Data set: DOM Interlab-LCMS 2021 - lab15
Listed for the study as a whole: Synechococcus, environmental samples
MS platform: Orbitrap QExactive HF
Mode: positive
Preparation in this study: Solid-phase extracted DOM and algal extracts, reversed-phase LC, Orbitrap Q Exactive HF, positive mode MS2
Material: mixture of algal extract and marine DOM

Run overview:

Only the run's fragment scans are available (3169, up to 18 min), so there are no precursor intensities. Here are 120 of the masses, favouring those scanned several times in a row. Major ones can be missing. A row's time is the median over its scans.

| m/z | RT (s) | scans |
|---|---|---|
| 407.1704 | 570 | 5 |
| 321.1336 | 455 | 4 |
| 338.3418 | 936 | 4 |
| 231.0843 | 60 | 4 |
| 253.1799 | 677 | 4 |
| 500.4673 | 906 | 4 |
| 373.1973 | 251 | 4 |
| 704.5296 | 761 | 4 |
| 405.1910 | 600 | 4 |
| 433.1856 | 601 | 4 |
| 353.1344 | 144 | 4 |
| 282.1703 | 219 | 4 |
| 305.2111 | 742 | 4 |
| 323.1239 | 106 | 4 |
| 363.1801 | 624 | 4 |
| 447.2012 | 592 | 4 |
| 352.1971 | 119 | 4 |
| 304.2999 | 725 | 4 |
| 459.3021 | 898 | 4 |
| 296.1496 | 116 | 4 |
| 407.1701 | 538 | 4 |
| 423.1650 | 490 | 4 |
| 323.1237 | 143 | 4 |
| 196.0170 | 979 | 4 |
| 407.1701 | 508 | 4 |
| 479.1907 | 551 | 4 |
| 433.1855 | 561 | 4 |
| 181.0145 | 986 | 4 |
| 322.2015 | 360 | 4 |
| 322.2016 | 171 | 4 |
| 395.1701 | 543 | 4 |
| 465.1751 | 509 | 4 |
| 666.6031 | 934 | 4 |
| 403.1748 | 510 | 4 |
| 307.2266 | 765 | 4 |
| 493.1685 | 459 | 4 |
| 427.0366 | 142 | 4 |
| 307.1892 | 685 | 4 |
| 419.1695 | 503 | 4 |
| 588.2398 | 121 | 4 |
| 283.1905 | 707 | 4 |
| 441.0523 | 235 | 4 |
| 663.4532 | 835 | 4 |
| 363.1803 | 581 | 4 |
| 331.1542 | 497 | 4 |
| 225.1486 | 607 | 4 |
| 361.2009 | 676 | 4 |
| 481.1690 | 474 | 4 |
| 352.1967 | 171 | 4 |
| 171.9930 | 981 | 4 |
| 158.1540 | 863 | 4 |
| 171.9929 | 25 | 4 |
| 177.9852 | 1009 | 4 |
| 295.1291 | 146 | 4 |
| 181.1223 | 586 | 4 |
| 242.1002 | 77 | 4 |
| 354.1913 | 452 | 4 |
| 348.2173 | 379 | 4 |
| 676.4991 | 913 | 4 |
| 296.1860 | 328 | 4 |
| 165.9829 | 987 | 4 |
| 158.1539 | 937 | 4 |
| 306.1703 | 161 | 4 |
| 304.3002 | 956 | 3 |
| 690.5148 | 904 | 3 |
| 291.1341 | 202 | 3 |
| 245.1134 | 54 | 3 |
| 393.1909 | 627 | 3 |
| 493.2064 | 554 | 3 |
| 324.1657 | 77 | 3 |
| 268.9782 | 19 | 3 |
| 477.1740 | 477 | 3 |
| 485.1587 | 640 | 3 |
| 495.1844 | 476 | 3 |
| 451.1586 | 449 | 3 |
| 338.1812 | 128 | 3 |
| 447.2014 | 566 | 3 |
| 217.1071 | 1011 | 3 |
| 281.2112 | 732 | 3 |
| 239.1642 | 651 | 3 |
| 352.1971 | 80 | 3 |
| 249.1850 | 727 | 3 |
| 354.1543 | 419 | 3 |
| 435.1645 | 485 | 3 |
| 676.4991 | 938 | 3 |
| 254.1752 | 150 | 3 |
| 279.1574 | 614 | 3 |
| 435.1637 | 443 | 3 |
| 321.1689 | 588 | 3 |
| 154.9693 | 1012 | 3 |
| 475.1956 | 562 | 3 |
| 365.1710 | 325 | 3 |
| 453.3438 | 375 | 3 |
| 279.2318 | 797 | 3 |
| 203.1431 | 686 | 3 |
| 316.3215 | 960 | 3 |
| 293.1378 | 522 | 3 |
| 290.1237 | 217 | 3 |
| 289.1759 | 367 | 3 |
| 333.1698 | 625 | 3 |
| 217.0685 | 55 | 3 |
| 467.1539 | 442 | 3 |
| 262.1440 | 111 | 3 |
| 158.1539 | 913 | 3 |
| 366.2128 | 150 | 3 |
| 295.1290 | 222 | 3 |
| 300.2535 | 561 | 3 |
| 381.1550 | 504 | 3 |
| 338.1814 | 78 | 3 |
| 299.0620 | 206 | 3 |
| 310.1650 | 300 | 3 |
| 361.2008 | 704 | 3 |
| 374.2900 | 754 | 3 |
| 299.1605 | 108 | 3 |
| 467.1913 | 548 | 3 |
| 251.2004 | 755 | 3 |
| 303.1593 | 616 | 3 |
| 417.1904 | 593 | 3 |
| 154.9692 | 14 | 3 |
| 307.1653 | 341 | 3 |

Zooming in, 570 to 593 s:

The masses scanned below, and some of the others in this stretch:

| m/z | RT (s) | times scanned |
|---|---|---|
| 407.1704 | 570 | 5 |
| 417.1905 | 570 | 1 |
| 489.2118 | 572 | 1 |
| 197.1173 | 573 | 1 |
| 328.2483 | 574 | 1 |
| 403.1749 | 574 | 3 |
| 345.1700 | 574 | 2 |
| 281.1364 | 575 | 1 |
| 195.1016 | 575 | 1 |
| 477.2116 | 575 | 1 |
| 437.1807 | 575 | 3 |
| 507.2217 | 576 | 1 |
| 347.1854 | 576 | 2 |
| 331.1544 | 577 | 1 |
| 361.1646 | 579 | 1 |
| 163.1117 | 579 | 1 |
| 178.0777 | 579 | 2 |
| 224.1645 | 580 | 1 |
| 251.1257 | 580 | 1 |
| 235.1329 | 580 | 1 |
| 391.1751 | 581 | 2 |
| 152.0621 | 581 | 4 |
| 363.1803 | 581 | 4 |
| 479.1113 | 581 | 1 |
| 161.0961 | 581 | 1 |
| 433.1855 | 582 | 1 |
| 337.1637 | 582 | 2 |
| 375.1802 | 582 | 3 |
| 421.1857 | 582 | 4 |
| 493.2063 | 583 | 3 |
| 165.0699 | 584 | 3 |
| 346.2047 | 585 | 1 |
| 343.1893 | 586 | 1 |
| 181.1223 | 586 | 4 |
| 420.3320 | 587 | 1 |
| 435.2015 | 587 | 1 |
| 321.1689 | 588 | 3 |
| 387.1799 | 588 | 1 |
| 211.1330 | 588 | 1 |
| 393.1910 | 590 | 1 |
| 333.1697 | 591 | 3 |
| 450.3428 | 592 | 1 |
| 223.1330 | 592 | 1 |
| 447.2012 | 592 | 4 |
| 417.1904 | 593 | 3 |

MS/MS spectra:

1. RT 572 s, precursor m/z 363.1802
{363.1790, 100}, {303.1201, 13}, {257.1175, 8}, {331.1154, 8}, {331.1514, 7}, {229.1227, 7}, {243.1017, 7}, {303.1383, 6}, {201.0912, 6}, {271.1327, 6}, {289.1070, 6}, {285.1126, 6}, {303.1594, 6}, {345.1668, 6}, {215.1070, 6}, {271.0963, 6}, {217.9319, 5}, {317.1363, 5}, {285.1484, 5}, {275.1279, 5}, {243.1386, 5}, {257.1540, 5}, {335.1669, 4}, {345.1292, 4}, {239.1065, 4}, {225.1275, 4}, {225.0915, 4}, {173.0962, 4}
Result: Ion C20H27O6+, likely [M+H]+ of C20H26O6; structure open.
Annotated peaks: 173.0962 C12H13O+; 201.0912 C13H13O2+; 215.1070 C14H15O2+; 225.1275 C16H17O+; 229.1227 C15H17O2+; 243.1017 C15H15O3+; 243.1386 C16H19O2+; 257.1175 C16H17O3+; 257.1540 C17H21O2+; 271.1327 C17H19O3+ (C3H8O3 lost); 275.1279 C16H19O4+ (C4H8O2 lost); 285.1126 C17H17O4+; 285.1484 C18H21O3+ (C2H6O3 lost); 289.1070 C16H17O5+ (C4H10O lost); 303.1594 C18H23O4+ (C2H4O2 lost); 363.1790 C20H27O6+ (precursor)

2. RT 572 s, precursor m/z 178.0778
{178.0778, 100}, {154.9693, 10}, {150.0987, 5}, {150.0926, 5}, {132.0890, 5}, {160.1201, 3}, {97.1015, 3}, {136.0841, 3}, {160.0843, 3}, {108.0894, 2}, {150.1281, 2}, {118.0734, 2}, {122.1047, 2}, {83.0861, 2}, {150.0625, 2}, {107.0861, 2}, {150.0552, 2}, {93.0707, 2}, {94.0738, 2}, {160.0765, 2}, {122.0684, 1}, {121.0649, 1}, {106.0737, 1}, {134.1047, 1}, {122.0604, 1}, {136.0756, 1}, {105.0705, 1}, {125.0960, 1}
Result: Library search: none. Formula: undetermined.

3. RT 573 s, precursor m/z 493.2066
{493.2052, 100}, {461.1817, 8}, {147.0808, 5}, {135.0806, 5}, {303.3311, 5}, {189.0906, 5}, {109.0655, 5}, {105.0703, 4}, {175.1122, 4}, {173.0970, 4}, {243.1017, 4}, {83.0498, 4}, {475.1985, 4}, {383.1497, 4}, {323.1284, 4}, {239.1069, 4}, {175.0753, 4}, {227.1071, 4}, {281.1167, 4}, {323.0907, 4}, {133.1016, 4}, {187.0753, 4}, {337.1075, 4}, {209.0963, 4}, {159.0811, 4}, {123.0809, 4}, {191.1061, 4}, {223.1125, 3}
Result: Ion C25H33O10+, likely [M+H]+ of C25H32O10; structure open.
Annotated peaks: 83.0498 C5H7O+; 105.0703 C8H9+; 109.0655 C7H9O+; 123.0809 C8H11O+; 133.1016 C10H13+; 135.0806 C9H11O+; 147.0808 C10H11O+; 159.0811 C11H11O+; 173.0970 C12H13O+; 175.0753 C11H11O2+; 175.1122 C12H15O+; 187.0753 C12H11O2+; 189.0906 C12H13O2+; 209.0963 C15H13O+; 223.1125 C16H15O+; 227.1071 C15H15O2+; 239.1069 C16H15O2+; 243.1017 C15H15O3+; 383.1497 C22H23O6+; 461.1817 C24H29O9+ (CH4O lost); 475.1985 C25H31O9+ (H2O lost); 493.2052 C25H33O10+ (precursor)

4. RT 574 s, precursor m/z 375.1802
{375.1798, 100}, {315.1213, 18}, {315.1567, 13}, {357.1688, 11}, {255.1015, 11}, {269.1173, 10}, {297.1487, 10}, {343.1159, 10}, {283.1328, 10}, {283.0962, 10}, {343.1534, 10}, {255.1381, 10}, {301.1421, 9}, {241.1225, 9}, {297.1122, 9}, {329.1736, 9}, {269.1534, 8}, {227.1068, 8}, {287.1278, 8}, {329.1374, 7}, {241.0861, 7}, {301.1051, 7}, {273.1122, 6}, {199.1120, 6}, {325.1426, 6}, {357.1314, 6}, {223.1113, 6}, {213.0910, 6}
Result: Ion C21H27O6+, likely [M+H]+ of C21H26O6; structure open.
Annotated peaks: 199.1120 C14H15O+; 213.0910 C14H13O2+; 223.1113 C16H15O+; 227.1068 C15H15O2+; 241.0861 C15H13O3+; 241.1225 C16H17O2+; 255.1015 C16H15O3+; 255.1381 C17H19O2+; 269.1173 C17H17O3+; 269.1534 C18H21O2+; 273.1122 C16H17O4+; 283.1328 C18H19O3+ (C3H8O3 lost); 287.1278 C17H19O4+ (C4H8O2 lost); 297.1122 C18H17O4+; 297.1487 C19H21O3+ (C2H6O3 lost); 375.1798 C21H27O6+ (precursor)

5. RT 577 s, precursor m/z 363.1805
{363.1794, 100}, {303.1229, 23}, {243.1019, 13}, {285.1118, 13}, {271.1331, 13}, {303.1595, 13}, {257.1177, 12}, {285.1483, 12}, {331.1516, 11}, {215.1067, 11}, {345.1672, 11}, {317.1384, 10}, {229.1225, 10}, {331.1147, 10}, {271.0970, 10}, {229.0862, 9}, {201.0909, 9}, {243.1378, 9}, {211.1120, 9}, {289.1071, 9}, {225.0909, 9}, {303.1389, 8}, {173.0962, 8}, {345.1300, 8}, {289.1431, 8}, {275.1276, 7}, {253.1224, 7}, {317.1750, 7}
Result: Ion C20H27O6+, likely [M+H]+ of C20H26O6; structure open.
Annotated peaks: 173.0962 C12H13O+; 201.0909 C13H13O2+; 211.1120 C15H15O+; 215.1067 C14H15O2+; 229.0862 C14H13O3+; 229.1225 C15H17O2+; 243.1019 C15H15O3+; 243.1378 C16H19O2+; 253.1224 C17H17O2+; 257.1177 C16H17O3+; 271.1331 C17H19O3+ (C3H8O3 lost); 275.1276 C16H19O4+ (C4H8O2 lost); 285.1483 C18H21O3+ (C2H6O3 lost); 289.1071 C16H17O5+ (C4H10O lost); 303.1229 C17H19O5+ (C3H8O lost); 303.1595 C18H23O4+ (C2H4O2 lost); 317.1384 C18H21O5+ (C2H6O lost); 317.1750 C19H25O4+ (CH2O2 lost); 363.1794 C20H27O6+ (precursor)

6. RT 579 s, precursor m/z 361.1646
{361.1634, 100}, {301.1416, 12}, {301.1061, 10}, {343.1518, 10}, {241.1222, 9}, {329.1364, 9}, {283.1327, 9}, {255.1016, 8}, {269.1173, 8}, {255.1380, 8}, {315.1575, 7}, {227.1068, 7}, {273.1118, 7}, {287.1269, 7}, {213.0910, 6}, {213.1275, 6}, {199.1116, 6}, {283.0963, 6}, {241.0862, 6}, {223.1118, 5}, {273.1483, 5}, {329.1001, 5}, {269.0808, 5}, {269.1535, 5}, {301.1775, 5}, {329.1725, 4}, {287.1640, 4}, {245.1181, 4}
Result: Ion C20H25O6+, likely [M+H]+ of C20H24O6; structure open.
Annotated peaks: 199.1116 C14H15O+; 213.0910 C14H13O2+; 213.1275 C15H17O+; 223.1118 C16H15O+; 227.1068 C15H15O2+; 241.0862 C15H13O3+; 241.1222 C16H17O2+; 245.1181 C15H17O3+; 255.1016 C16H15O3+; 255.1380 C17H19O2+; 269.1173 C17H17O3+ (C3H8O3 lost); 269.1535 C18H21O2+ (C2H4O4 lost); 273.1118 C16H17O4+ (C4H8O2 lost); 273.1483 C17H21O3+ (C3H4O3 lost); 283.0963 C17H15O4+; 283.1327 C18H19O3+ (C2H6O3 lost); 287.1640 C18H23O3+ (C2H2O3 lost); 361.1634 C20H25O6+ (precursor)

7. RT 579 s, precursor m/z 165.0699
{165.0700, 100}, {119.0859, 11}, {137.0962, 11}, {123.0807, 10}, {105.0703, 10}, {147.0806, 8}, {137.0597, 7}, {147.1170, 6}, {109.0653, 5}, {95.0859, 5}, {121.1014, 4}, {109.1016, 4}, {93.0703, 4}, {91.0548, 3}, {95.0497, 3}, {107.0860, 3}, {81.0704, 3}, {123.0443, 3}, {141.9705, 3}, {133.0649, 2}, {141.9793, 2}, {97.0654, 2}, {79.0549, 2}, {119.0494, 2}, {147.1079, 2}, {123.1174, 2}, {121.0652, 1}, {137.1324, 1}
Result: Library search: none. Formula: undetermined. Fragments with one fitting formula: 91.0548 C7H7+. Possible markers: 91.0548 (benzyl or tropylium).

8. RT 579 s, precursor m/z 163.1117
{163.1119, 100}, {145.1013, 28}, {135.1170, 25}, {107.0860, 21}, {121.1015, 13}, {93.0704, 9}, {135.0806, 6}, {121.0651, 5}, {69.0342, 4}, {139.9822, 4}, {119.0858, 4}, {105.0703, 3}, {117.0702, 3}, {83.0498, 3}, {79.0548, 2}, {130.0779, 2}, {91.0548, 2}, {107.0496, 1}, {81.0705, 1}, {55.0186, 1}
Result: Composition C11H15O+; not identified further.
Annotated peaks: 55.0186 C3H3O+; 69.0342 C4H5O+ (C7H10 lost); 79.0548 C6H7+ (C5H8O lost); 81.0705 C6H9+ (C5H6O lost); 83.0498 C5H7O+ (C6H8 lost); 91.0548 C7H7+ (C4H8O lost); 93.0704 C7H9+ (C4H6O lost); 105.0703 C8H9+ (C3H6O lost); 107.0496 C7H7O+ (C4H8 lost); 107.0860 C8H11+ (C3H4O lost); 117.0702 C9H9+ (C2H6O lost); 119.0858 C9H11+ (C2H4O lost); 121.0651 C8H9O+ (C3H6 lost); 121.1015 C9H13+ (C2H2O lost); 135.0806 C9H11O+ (C2H4 lost); 135.1170 C10H15+ (CO lost); 145.1013 C11H13+ (H2O lost); 163.1119 C11H15O+ (precursor)

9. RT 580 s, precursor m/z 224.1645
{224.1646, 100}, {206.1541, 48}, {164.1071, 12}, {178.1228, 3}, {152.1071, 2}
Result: Ion C13H22NO2+, likely [M+H]+ of C13H21NO2; structure open.
Annotated peaks: 152.1071 C9H14NO+ (C4H8O lost); 164.1071 C10H14NO+ (C3H8O lost); 178.1228 C11H16NO+ (C2H6O lost); 206.1541 C13H20NO+ (H2O lost); 224.1646 C13H22NO2+ (precursor)

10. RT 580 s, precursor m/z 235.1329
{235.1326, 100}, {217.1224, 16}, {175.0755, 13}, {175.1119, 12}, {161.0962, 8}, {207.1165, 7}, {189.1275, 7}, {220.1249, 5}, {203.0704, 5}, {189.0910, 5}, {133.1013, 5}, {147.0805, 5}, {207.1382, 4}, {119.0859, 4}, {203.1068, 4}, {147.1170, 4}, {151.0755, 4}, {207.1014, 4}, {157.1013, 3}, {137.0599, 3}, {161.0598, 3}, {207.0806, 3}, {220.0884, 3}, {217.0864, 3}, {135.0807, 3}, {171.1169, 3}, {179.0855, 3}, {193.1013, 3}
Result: Composition C14H19O3+; not identified further.
Annotated peaks: 119.0859 C9H11+; 133.1013 C10H13+; 135.0807 C9H11O+; 137.0599 C8H9O2+ (C6H10O lost); 147.0805 C10H11O+ (C4H8O2 lost); 147.1170 C11H15+ (C3H4O3 lost); 151.0755 C9H11O2+ (C5H8O lost); 157.1013 C12H13+ (C2H6O3 lost); 161.0598 C10H9O2+ (C4H10O lost); 161.0962 C11H13O+ (C3H6O2 lost); 171.1169 C13H15+ (CH2O2 + H2O lost); 175.0755 C11H11O2+ (C3H8O lost); 175.1119 C12H15O+ (C2H4O2 lost); 189.0910 C12H13O2+ (C2H6O lost); 189.1275 C13H17O+ (CH2O2 lost); 203.1068 C13H15O2+ (CH4O lost); 207.1014 C12H15O3+ (C2H4 lost); 207.1382 C13H19O2+ (CO lost); 217.1224 C14H17O2+ (H2O lost); 235.1326 C14H19O3+ (precursor)

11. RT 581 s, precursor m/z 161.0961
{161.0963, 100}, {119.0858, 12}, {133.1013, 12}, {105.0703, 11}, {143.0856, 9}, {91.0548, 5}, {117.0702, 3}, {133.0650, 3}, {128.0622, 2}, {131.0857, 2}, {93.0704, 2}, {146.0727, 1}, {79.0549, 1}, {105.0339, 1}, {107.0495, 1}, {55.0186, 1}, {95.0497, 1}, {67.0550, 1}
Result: Composition C11H13O+; not identified further.
Annotated peaks: 55.0186 C3H3O+; 67.0550 C5H7+ (C6H6O lost); 79.0549 C6H7+ (C5H6O lost); 91.0548 C7H7+ (C4H6O lost); 93.0704 C7H9+ (C4H4O lost); 95.0497 C6H7O+ (C5H6 lost); 105.0339 C7H5O+ (C4H8 lost); 105.0703 C8H9+ (C3H4O lost); 107.0495 C7H7O+ (C4H6 lost); 117.0702 C9H9+ (C2H4O lost); 119.0858 C9H11+ (C2H2O lost); 128.0622 C10H8+•; 131.0857 C10H11+ (CH2O lost); 133.0650 C9H9O+ (C2H4 lost); 133.1013 C10H13+ (CO lost); 143.0856 C11H11+ (H2O lost); 146.0727 C10H10O+•; 161.0963 C11H13O+ (precursor)

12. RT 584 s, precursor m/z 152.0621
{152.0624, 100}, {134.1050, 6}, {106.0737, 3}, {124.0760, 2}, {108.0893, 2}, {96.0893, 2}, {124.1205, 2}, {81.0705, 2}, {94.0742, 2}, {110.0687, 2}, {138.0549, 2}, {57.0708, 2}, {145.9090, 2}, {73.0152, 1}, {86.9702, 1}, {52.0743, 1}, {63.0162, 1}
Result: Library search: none. Formula: undetermined.

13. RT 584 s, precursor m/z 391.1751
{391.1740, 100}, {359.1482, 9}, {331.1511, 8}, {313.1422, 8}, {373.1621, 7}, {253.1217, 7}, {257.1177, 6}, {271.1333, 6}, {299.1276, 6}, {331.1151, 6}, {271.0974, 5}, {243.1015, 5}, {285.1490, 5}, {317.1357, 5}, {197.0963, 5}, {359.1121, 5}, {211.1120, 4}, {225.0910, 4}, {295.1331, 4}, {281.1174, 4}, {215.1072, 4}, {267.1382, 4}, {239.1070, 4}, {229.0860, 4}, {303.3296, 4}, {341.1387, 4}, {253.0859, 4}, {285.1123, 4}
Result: Ion C21H27O7+, likely [M+H]+ of C21H26O7; structure open.
Annotated peaks: 197.0963 C14H13O+; 211.1120 C15H15O+; 215.1072 C14H15O2+; 225.0910 C15H13O2+; 229.0860 C14H13O3+; 239.1070 C16H15O2+; 243.1015 C15H15O3+; 257.1177 C16H17O3+; 267.1382 C18H19O2+; 271.0974 C16H15O4+; 271.1333 C17H19O3+; 281.1174 C18H17O3+; 285.1123 C17H17O4+; 285.1490 C18H21O3+; 295.1331 C19H19O3+; 299.1276 C18H19O4+ (C3H8O3 lost); 341.1387 C20H21O5+; 391.1740 C21H27O7+ (precursor)

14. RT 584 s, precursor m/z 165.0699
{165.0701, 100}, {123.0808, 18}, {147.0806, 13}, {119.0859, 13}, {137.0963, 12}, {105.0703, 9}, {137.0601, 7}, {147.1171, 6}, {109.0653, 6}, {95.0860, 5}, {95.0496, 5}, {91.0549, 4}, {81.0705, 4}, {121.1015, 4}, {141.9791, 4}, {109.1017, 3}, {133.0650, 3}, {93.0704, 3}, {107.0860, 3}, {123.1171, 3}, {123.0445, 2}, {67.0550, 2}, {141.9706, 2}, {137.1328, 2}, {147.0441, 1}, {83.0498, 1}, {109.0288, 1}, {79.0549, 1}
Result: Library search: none. Formula: undetermined. Fragments with one fitting formula: 91.0549 C7H7+. Possible markers: 91.0549 (benzyl or tropylium).

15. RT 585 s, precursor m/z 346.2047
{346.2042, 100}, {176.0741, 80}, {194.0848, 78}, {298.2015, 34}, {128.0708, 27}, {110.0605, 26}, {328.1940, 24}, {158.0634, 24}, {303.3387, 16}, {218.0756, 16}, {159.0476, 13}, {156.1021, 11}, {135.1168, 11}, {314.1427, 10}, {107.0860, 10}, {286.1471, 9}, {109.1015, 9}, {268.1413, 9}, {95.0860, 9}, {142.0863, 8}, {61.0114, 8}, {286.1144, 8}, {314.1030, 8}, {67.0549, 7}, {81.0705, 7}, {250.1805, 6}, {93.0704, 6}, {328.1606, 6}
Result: C17H32NO4S+ fits the precursor's mass; [M+H]+ of C17H31NO4S. Structure not assigned.
Annotated peaks: 61.0114 C2H5S+; 67.0549 C5H7+; 81.0705 C6H9+; 93.0704 C7H9+; 95.0860 C7H11+; 107.0860 C8H11+; 109.1015 C8H13+; 110.0605 C6H8NO+; 128.0708 C6H10NO2+; 135.1168 C10H15+; 142.0863 C7H12NO2+; 156.1021 C8H14NO2+; 158.0634 C7H12NOS+; 159.0476 C7H11O2S+; 176.0741 C7H14NO2S+; 194.0848 C7H16NO3S+; 250.1805 C15H24NO2+; 286.1471 C14H24NO3S+ (C3H8O lost); 298.2015 C16H28NO4+ (CH4S lost); 328.1940 C17H30NO3S+ (H2O lost); 346.2042 C17H32NO4S+ (precursor)

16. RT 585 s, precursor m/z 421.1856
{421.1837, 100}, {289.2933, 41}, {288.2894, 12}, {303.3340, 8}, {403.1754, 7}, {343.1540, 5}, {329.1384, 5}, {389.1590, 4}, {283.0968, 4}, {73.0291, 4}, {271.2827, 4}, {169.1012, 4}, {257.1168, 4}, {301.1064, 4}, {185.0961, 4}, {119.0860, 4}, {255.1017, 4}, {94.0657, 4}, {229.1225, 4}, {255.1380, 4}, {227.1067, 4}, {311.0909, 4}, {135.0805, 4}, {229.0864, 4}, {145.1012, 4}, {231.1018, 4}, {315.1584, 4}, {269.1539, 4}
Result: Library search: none. Formula: undetermined. Losses from the precursor: H2O to 403.1754. Fragments with one fitting formula: 169.1012 C13H13+, 145.1012 C11H13+, 135.0805 C9H11O+, 119.0860 C9H11+, 94.0657 C6H8N+, 73.0291 C3H5O2+.

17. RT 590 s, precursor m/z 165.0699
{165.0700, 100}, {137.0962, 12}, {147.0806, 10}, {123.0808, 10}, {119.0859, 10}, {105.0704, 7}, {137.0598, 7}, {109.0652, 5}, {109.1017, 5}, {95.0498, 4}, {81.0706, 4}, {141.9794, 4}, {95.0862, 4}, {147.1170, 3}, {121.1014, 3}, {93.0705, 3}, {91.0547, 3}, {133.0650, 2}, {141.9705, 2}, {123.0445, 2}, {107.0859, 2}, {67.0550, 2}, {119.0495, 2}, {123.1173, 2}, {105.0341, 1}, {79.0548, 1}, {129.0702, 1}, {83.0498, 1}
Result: Best ion formula, uncertain: C13H9+. Possibly formed in the source.

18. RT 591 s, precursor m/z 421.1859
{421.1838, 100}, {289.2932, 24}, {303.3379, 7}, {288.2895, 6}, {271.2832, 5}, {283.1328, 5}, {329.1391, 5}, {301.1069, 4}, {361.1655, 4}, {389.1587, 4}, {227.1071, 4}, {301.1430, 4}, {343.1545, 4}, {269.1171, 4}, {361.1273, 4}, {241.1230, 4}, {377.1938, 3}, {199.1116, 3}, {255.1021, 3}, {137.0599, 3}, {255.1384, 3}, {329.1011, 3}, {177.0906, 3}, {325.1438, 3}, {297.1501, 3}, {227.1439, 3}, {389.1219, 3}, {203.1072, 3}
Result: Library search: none. Formula: undetermined. Losses from the precursor: C2H4O2 to 361.1655, C6H12O6 to 241.1230.

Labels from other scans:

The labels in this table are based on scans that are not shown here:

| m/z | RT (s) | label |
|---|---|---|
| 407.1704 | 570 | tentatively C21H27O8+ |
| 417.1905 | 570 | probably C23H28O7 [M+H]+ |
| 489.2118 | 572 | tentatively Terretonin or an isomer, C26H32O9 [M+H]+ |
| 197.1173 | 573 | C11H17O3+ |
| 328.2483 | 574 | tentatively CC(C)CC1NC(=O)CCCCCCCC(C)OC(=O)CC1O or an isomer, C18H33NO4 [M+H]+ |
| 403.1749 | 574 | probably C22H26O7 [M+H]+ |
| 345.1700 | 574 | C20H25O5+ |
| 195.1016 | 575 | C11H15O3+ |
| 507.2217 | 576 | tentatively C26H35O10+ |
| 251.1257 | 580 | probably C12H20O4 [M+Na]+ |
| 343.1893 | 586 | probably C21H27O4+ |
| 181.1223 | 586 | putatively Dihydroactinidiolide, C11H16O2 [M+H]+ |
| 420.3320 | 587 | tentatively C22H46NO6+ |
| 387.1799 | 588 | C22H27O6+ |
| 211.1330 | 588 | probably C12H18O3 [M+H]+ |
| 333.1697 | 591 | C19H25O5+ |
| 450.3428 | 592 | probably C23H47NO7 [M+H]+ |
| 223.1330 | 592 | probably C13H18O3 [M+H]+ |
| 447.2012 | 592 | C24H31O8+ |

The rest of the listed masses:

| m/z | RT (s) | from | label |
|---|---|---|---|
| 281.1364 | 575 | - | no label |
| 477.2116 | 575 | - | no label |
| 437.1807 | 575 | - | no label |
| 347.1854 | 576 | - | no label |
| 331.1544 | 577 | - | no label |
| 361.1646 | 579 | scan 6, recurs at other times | probably C20H24O6 [M+H]+ (perhaps background, or a peak's tail) |
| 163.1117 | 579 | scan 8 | C11H15O+ |
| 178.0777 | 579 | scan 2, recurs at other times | no label (perhaps background, or a peak's tail) |
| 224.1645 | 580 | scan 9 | probably C13H21NO2 [M+H]+ |
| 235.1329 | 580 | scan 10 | C14H19O3+ |
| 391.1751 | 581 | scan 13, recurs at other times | probably C21H26O7 [M+H]+ (perhaps background, or a peak's tail) |
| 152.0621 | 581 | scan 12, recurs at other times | no label (perhaps background, or a peak's tail) |
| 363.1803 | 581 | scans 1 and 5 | probably C20H26O6 [M+H]+ |
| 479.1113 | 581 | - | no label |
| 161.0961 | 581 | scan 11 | C11H13O+ |
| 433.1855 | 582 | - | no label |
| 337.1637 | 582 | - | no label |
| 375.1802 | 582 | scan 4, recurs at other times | probably C21H26O6 [M+H]+ (perhaps background, or a peak's tail) |
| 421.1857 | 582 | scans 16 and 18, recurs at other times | no label (perhaps background, or a peak's tail) |
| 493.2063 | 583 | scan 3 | probably C25H32O10 [M+H]+ |
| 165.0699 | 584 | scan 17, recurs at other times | tentatively C13H9+ (perhaps background, or a peak's tail) |
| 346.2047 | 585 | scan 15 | probably C17H31NO4S [M+H]+ |
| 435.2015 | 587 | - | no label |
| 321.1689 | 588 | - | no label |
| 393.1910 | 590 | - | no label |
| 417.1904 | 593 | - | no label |